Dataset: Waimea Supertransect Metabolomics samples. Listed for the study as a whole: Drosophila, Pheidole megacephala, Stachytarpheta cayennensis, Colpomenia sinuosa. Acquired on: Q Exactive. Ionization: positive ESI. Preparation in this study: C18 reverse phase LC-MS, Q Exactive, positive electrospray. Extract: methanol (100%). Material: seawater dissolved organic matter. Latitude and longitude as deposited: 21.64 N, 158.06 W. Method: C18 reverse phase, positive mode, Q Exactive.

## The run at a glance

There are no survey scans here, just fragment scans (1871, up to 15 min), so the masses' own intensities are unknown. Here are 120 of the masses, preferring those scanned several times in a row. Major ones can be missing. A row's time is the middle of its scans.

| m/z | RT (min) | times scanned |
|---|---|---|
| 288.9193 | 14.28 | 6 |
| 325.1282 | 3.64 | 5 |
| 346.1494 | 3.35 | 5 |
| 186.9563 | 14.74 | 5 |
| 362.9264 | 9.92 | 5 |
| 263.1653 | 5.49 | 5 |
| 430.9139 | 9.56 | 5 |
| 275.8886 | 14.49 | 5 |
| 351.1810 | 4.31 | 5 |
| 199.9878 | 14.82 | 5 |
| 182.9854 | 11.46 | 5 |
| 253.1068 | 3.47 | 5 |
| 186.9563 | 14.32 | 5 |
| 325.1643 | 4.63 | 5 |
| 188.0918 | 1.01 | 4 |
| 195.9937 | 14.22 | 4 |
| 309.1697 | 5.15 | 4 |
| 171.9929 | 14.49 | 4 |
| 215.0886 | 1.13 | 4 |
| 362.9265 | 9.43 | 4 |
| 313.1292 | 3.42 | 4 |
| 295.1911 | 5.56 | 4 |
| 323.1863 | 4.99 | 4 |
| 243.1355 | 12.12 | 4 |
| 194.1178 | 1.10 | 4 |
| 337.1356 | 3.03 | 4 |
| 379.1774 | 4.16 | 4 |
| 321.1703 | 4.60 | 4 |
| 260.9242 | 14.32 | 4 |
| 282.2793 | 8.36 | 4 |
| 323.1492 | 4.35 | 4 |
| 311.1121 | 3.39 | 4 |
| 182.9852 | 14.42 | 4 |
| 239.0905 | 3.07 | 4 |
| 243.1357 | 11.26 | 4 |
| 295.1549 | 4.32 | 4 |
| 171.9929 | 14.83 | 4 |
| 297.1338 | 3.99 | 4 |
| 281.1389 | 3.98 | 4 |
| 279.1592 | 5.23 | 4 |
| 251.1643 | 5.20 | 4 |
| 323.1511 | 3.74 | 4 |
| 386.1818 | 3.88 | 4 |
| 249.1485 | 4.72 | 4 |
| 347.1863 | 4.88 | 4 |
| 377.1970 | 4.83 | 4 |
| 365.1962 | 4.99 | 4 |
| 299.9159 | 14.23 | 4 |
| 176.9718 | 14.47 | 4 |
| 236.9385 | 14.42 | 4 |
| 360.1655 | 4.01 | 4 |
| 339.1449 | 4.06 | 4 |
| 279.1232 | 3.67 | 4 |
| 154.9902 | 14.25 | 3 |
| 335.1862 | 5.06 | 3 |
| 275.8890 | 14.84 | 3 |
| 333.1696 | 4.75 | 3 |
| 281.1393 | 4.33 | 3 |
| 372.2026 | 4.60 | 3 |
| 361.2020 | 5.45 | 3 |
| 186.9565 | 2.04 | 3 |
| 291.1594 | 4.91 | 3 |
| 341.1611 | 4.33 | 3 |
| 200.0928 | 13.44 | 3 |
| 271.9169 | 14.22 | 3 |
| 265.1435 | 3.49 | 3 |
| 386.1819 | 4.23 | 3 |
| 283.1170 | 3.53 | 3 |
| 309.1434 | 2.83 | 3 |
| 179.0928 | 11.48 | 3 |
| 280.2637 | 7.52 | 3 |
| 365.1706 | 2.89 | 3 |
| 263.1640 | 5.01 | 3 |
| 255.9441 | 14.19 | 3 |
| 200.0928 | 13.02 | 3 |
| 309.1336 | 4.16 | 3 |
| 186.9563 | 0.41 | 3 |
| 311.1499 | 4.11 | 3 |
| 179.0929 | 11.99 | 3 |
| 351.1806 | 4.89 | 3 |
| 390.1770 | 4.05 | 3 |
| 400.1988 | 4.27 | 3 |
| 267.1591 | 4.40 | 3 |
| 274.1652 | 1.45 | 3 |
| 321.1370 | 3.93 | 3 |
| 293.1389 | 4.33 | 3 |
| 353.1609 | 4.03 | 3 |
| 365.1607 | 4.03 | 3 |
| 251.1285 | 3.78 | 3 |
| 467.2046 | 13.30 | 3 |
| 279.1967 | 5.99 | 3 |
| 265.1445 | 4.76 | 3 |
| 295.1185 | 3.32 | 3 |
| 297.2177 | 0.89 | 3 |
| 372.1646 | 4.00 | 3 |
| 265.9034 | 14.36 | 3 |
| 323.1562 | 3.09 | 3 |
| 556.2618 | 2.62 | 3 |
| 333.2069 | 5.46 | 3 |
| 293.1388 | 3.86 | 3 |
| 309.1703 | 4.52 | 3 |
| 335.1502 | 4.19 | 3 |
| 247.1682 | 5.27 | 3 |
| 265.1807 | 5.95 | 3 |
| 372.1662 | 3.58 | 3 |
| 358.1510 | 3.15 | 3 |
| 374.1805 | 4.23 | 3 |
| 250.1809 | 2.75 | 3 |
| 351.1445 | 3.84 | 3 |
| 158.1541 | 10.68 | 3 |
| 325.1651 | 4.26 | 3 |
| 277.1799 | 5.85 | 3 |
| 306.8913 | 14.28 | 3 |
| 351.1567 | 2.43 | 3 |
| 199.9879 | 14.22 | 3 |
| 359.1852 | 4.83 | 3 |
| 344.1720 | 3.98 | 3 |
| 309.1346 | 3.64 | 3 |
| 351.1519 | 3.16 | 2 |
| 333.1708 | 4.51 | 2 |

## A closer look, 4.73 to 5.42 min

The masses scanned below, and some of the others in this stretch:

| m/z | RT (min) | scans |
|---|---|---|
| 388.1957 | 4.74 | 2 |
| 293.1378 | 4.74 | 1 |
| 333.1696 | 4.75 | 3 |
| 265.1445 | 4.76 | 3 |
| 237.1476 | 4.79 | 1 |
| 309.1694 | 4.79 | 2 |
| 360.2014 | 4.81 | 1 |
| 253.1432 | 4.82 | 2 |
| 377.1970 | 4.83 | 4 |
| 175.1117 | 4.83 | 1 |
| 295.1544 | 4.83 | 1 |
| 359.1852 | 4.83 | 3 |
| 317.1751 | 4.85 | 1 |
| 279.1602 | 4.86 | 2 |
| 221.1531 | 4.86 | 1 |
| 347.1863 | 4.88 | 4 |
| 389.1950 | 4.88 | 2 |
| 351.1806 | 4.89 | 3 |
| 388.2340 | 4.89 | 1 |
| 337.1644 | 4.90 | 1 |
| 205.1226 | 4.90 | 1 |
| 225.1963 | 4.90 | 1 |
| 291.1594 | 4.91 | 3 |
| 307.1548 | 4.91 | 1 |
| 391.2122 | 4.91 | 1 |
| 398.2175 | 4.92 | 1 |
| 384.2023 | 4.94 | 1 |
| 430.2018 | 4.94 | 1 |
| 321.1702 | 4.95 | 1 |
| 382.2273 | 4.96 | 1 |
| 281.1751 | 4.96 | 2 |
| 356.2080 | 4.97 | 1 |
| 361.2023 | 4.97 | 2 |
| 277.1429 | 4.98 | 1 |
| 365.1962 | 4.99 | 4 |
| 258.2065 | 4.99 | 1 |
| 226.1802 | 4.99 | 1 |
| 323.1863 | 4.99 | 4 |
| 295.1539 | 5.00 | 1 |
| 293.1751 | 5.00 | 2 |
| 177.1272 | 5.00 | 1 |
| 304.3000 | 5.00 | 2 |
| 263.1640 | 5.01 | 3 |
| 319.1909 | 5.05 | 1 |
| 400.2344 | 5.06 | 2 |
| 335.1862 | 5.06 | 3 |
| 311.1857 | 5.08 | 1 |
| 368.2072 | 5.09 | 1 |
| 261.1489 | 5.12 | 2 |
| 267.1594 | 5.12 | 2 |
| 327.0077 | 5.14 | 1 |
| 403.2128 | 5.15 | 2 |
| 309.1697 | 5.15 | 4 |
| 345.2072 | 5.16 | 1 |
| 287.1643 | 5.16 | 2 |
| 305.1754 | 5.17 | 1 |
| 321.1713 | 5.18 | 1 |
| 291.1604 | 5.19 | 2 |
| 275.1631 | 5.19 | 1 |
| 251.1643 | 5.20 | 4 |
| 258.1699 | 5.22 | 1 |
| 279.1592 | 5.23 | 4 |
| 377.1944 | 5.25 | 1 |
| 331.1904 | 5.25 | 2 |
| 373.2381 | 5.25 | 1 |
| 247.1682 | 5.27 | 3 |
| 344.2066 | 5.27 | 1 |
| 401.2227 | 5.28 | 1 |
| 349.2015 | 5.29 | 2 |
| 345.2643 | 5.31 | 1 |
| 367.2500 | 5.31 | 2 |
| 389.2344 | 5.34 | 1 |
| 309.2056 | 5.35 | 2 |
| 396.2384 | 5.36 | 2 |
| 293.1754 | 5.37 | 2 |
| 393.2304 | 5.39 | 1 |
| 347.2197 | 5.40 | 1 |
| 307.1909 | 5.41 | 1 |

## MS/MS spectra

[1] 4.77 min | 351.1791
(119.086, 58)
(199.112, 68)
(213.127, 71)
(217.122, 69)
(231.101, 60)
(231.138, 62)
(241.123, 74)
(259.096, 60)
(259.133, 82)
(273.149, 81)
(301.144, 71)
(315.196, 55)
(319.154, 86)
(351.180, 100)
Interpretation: Mass differences fit CH4O to 319.154. Likely formula C19H26O6 ([M+H]+, ion C19H27O6+). Confidence 0.86.

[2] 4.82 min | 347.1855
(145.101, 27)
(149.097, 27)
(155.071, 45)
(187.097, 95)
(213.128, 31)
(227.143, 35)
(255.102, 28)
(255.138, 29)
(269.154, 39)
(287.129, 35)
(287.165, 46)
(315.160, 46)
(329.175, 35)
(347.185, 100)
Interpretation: Composition C20H27O5+; not identified further. Confidence 1.00.

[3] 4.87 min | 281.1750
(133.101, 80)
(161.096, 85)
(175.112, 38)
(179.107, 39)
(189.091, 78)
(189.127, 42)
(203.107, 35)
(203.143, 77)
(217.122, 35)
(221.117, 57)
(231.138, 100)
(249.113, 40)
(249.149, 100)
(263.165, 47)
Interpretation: Composition C16H25O4+; not identified further. Confidence 1.00.

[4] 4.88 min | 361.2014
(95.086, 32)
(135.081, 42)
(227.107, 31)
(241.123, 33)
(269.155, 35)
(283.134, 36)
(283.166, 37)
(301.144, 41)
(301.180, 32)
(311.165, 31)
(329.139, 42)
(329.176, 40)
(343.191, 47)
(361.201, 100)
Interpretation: Composition C21H29O5+; not identified further. Confidence 0.99.

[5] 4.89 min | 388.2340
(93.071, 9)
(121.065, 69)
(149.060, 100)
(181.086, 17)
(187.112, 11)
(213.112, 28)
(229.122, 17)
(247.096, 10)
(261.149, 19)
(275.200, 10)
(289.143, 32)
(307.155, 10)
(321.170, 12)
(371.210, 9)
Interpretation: Probably not a sample metabolite as such: calcium adduct ion, CaC16H39NO5Na+. Confidence 0.51.

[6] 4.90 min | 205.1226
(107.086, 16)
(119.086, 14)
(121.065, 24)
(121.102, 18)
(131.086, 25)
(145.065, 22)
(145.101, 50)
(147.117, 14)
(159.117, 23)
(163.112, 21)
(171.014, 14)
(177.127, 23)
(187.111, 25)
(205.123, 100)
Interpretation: Composition C13H17O2+; not identified further. Confidence 1.00.

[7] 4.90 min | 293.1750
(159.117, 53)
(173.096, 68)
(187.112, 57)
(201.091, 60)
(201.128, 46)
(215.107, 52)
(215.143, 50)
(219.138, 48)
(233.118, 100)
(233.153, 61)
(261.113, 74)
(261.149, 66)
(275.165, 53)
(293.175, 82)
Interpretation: Composition C17H25O4+; not identified further. Confidence 1.00.

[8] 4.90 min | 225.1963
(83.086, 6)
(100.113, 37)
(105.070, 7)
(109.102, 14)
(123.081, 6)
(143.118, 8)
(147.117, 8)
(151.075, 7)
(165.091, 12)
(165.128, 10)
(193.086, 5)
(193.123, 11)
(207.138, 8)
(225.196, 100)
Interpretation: Tentatively Dicyclohexylurea, O=C(NC1CCCCC1)NC1CCCCC1 (C13H24N2O, [M+H]+). Confidence 0.69.
Chance of each structure for C13H24N2O [M+H]+: Dicyclohexylurea, O=C(NC1CCCCC1)NC1CCCCC1 69% | something else 31%

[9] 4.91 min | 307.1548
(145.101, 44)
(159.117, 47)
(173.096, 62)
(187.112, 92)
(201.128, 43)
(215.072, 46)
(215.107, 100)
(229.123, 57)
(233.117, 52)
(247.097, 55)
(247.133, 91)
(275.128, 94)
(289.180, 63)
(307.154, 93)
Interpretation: Composition C17H23O5+; not identified further. Confidence 1.00.

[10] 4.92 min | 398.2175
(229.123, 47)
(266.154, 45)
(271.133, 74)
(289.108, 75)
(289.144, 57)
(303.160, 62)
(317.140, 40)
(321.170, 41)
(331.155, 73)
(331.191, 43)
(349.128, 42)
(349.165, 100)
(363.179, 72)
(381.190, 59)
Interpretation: Composition C20H32NO7+; not identified further. Confidence 1.00.

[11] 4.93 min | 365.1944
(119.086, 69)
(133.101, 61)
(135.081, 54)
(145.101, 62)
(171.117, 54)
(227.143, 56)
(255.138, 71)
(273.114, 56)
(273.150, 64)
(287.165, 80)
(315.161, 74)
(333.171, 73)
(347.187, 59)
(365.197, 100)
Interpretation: Mass differences fit CH4O to 333.171. Likely formula C20H28O6 ([M+H]+, ion C20H29O6+). Confidence 0.85.

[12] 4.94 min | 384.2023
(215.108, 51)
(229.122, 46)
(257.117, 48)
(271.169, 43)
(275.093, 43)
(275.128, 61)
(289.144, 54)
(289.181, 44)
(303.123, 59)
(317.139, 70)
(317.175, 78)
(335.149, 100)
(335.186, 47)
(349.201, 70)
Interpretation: Likely formula C19H26O7 ([M+NH4]+, ion C19H30NO7+). Confidence 0.96.

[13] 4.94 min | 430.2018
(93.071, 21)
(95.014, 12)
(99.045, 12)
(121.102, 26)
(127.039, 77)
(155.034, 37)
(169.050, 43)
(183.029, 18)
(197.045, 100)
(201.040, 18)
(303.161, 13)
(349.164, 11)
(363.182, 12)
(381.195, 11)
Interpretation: By mass alone: 121.102 C9H13+, 99.045 C5H7O2+, 95.014 C5H3O2+, 93.071 C7H9+.

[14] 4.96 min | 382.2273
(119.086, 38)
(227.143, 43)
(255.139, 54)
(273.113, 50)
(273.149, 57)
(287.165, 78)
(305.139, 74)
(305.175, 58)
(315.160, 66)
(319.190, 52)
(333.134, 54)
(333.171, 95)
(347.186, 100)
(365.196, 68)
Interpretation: By mass alone: 119.086 C9H11+.

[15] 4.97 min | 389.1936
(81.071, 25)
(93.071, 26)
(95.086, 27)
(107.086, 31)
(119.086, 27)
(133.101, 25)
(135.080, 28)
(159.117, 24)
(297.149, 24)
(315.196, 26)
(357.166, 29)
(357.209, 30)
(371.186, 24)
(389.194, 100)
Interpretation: Tentative composition C20H30NaO6+. Confidence 0.84.

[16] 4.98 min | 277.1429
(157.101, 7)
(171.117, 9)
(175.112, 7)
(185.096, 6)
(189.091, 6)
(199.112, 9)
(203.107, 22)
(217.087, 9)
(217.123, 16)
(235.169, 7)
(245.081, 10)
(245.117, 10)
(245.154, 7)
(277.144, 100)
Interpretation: Composition C16H21O4+; not identified further. Confidence 1.00.

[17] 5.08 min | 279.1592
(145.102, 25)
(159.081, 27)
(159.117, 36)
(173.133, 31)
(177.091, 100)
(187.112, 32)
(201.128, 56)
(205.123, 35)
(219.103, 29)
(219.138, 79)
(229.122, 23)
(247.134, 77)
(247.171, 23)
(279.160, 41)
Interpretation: Composition C16H23O4+; not identified further. Confidence 1.00.

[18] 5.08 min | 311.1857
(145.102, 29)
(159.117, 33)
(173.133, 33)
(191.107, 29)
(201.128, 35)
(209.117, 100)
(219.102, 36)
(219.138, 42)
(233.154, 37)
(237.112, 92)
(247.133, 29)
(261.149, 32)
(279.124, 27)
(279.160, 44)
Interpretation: Mass differences fit CH4O to 279.160. Likely formula C17H26O5 ([M+H]+, ion C17H27O5+). Confidence 0.84.

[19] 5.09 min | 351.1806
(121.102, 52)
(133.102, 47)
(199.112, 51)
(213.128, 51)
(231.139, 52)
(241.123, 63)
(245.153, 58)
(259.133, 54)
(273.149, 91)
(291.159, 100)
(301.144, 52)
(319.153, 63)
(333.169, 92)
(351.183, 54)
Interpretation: Composition C19H27O6+; not identified further. Confidence 1.00.

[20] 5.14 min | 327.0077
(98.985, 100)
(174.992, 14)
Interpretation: Tentative composition C9H19Cl3O4P+.

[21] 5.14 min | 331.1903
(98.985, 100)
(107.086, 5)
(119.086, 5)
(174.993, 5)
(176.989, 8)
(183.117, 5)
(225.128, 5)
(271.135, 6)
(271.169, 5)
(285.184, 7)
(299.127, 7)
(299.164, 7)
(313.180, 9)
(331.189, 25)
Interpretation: Composition C20H27O4+; not identified further. A better scan would help confirm this. Much of the strong signal is not assigned to this ion.

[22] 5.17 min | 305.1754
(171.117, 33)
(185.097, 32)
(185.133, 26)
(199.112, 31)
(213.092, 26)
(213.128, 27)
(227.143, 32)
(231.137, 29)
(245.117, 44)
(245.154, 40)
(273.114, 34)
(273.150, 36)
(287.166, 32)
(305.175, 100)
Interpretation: Mass differences fit H2O to 287.166, CH4O to 273.150. Composition C18H25O4+; not identified further. Confidence 1.00.

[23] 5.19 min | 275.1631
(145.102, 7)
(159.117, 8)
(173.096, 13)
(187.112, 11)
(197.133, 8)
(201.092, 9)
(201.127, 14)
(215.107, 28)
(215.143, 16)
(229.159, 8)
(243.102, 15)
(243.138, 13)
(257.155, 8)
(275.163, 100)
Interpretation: Mass differences fit CH4O to 243.138, CH2O2 to 229.159, C2H4O2 to 215.143. By mass alone: 159.117 C12H15+, 145.102 C11H13+.

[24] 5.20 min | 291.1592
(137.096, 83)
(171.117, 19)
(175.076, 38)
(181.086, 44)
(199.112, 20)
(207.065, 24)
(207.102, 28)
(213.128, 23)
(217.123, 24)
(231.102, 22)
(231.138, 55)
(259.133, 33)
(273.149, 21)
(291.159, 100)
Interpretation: Composition C17H23O4+; not identified further. Confidence 1.00.

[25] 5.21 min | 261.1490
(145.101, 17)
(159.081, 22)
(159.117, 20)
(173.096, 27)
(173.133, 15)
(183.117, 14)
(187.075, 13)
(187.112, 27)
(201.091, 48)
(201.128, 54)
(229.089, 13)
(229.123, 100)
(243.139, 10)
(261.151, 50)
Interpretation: Composition C16H21O3+; not identified further. Confidence 1.00.

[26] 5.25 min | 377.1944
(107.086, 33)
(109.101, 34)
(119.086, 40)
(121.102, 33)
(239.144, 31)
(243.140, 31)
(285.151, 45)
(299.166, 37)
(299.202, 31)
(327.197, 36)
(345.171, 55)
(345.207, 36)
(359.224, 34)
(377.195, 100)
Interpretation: Mass differences fit CH4O to 345.171. Likely formula C21H28O6 ([M+H]+, ion C21H29O6+). Confidence 0.84. Likely class: Prenol lipids.

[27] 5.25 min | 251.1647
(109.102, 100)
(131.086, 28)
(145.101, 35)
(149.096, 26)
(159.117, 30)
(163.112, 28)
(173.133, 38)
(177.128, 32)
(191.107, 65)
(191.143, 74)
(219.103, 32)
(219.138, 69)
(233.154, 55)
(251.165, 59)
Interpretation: Level 3: related to the [M+H-H2O]+ ion of artemisinin, CC1CCC2C(C)C(=O)OC3OC4(C)CCC1C32OO4, with +H2 -O (-13.9793 Da). Ion formula C15H23O3+. Treat the relationship as a lead only.

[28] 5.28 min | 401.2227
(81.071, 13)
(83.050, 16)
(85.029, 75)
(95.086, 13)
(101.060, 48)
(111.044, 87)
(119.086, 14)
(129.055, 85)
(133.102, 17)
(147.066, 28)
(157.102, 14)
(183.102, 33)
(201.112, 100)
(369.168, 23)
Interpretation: Possibly a dimer of the ion at 201.112. By mass alone: 133.102 C10H13+, 119.086 C9H11+, 101.060 C5H9O2+, 85.029 C4H5O2+, 83.050 C5H7O+.

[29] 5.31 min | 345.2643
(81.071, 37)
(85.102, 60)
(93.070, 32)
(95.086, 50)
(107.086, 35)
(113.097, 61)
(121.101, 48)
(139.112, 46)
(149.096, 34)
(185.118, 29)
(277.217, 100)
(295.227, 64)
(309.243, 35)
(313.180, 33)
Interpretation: A weak lead: FA 18:1;O3 methyl ester, C19H36O5, [M+H]+. Confidence 0.53.

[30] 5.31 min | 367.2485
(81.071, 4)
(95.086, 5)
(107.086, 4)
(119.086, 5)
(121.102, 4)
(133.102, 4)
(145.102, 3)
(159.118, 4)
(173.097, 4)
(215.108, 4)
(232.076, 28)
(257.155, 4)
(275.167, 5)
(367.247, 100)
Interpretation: Tentative composition C21H35O5+. A better scan would help confirm this.

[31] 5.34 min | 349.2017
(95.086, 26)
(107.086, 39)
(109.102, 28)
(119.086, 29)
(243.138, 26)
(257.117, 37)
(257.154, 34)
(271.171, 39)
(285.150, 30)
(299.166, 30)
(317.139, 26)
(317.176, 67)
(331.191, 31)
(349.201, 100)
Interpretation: Likely formula C20H28O5 ([M+H]+, ion C20H29O5+). Confidence 0.71.

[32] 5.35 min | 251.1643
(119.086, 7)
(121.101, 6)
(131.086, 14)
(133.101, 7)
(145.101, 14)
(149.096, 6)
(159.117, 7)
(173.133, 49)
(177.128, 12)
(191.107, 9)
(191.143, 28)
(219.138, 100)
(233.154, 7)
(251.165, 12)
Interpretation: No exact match. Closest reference: Methyl jasmonate, CCC=CCC1C(=O)CCC1CC(=O)OC ([M+H]+ 225.1485), shifted by +26.0157 (+C2H2). Likely C15H22O3, observed as [M+H]+. Likely change: C2H2 more (two carbons and a double bond). Treat the relationship as a lead only.

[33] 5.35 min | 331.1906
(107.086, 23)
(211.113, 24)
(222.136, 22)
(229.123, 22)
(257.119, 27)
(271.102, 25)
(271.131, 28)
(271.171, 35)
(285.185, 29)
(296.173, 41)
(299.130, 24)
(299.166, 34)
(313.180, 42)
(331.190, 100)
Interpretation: Elutes with scan 31, and the two masses fit one molecule, C20H28O5, as [M+H]+ there and [M+H-H2O]+ here. The ion is then C20H27O4+.

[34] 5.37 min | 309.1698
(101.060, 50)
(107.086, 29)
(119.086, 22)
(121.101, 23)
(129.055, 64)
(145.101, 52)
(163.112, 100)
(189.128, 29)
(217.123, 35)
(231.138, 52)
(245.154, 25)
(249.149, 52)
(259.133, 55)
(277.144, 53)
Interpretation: Composition C17H25O5+; not identified further. Confidence 1.00.

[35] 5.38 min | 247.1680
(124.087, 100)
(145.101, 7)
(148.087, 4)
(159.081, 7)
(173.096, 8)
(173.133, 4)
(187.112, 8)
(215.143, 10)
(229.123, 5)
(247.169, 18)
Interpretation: Composition C16H23O2+; not identified further.

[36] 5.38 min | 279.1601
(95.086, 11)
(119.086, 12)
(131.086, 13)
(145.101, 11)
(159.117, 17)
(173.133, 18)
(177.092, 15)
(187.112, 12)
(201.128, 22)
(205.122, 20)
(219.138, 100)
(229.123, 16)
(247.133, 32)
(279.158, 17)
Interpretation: Likely formula C16H22O4 ([M+H]+, ion C16H23O4+). Confidence 0.88.

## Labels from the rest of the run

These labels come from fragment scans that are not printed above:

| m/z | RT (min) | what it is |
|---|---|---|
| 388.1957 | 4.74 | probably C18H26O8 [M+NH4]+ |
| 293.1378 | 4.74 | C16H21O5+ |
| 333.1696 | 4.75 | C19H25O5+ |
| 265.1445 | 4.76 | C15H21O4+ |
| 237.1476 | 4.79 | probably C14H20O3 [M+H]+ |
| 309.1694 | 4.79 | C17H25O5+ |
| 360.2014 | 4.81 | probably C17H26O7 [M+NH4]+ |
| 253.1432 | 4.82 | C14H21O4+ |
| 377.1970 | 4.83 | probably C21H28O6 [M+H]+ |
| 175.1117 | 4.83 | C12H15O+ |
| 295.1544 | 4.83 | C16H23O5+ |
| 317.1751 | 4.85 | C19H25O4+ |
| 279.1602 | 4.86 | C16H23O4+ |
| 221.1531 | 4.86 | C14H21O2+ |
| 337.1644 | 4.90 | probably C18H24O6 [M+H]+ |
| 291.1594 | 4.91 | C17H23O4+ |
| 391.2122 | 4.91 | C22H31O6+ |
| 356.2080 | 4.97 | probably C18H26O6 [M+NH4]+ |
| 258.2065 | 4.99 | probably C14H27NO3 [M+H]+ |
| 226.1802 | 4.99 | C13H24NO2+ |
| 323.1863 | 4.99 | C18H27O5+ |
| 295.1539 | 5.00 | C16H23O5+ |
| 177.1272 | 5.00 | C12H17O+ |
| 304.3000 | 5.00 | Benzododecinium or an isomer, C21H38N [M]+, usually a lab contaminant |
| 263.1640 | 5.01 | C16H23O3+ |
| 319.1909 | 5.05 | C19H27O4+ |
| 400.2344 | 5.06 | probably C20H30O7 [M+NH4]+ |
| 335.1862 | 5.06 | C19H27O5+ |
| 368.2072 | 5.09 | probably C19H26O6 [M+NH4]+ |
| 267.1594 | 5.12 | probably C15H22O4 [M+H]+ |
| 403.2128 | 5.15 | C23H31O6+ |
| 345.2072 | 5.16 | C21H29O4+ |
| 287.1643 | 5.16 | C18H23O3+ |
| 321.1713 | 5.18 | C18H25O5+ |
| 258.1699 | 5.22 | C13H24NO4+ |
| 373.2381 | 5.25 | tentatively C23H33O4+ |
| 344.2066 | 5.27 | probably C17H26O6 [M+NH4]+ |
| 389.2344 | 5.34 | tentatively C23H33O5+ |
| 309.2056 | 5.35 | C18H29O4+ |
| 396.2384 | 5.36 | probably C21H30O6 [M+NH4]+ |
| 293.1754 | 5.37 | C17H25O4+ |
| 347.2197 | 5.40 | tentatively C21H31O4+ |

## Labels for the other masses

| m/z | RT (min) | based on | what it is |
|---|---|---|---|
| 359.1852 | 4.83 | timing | probably [M+H-H2O]+ of the molecule that gives 377.1970 (C21H28O6) |
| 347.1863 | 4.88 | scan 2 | C20H27O5+ |
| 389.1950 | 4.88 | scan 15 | tentatively C20H30NaO6+ |
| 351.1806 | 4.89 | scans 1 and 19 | probably C19H26O6 [M+H]+ |
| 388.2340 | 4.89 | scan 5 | probably a calcium adduct ion |
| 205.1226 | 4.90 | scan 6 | C13H17O2+ |
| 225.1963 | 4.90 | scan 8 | tentatively Dicyclohexylurea, C13H24N2O [M+H]+, usually a lab contaminant |
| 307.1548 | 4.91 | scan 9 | C17H23O5+ |
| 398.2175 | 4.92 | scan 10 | C20H32NO7+ |
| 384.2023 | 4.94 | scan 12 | probably C19H26O7 [M+NH4]+ |
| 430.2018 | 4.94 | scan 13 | unknown |
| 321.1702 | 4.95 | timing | probably [M+H-H2O]+ of the molecule that gives 356.2080 (C18H26O6) |
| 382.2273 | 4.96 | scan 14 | unknown |
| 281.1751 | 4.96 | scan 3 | C16H25O4+ |
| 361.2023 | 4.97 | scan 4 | C21H29O5+ |
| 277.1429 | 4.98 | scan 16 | C16H21O4+ |
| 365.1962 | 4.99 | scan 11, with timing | probably [M+H-H2O]+ of the molecule that gives 400.2344 (C20H30O7) |
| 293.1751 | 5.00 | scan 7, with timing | probably [M+H-H2O]+ of the molecule that gives 311.1857 (C17H26O5) |
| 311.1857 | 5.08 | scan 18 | probably C17H26O5 [M+H]+ |
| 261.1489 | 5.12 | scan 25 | C16H21O3+ |
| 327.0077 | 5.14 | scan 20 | tentatively C9H19Cl3O4P+ |
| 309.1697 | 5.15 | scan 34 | C17H25O5+ |
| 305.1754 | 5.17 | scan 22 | C18H25O4+ |
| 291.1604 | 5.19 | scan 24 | C17H23O4+ |
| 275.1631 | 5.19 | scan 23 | unknown |
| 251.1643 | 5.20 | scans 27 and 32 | probably C15H22O3 [M+H]+ |
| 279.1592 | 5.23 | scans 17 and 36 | probably C16H22O4 [M+H]+ |
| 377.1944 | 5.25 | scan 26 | probably C21H28O6 [M+H]+ |
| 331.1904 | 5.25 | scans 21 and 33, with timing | probably [M+H-H2O]+ of the molecule that gives 349.2015 (C20H28O5) |
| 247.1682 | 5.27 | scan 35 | probably C16H23O2+ |
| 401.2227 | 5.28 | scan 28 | unknown |
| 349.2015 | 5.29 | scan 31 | probably C20H28O5 [M+H]+ |
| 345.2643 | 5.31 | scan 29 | tentatively FA 18:1;O3 methyl ester, C19H36O5 [M+H]+ |
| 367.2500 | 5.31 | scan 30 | tentatively C21H35O5+ |
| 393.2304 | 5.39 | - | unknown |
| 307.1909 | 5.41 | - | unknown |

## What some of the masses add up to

- At 4.83 min, 2 masses probably come from one molecule, C21H28O6: 377.1970 [M+H]+ and 359.1852 [M+H-H2O]+.
- At 4.97 min, 2 masses probably come from one molecule, C18H26O6: 356.2080 [M+NH4]+ and 321.1702 [M+H-H2O]+.
- At 5.06 min, 2 masses probably come from one molecule, C20H30O7: 400.2344 [M+NH4]+ and 365.1962 [M+H-H2O]+.
- At 5.08 min, 2 masses probably come from one molecule, C17H26O5: 311.1857 [M+H]+ and 293.1751 [M+H-H2O]+.
- At 5.29 min, 2 masses probably come from one molecule, C20H28O5: 349.2015 [M+H]+ and 331.1904 [M+H-H2O]+.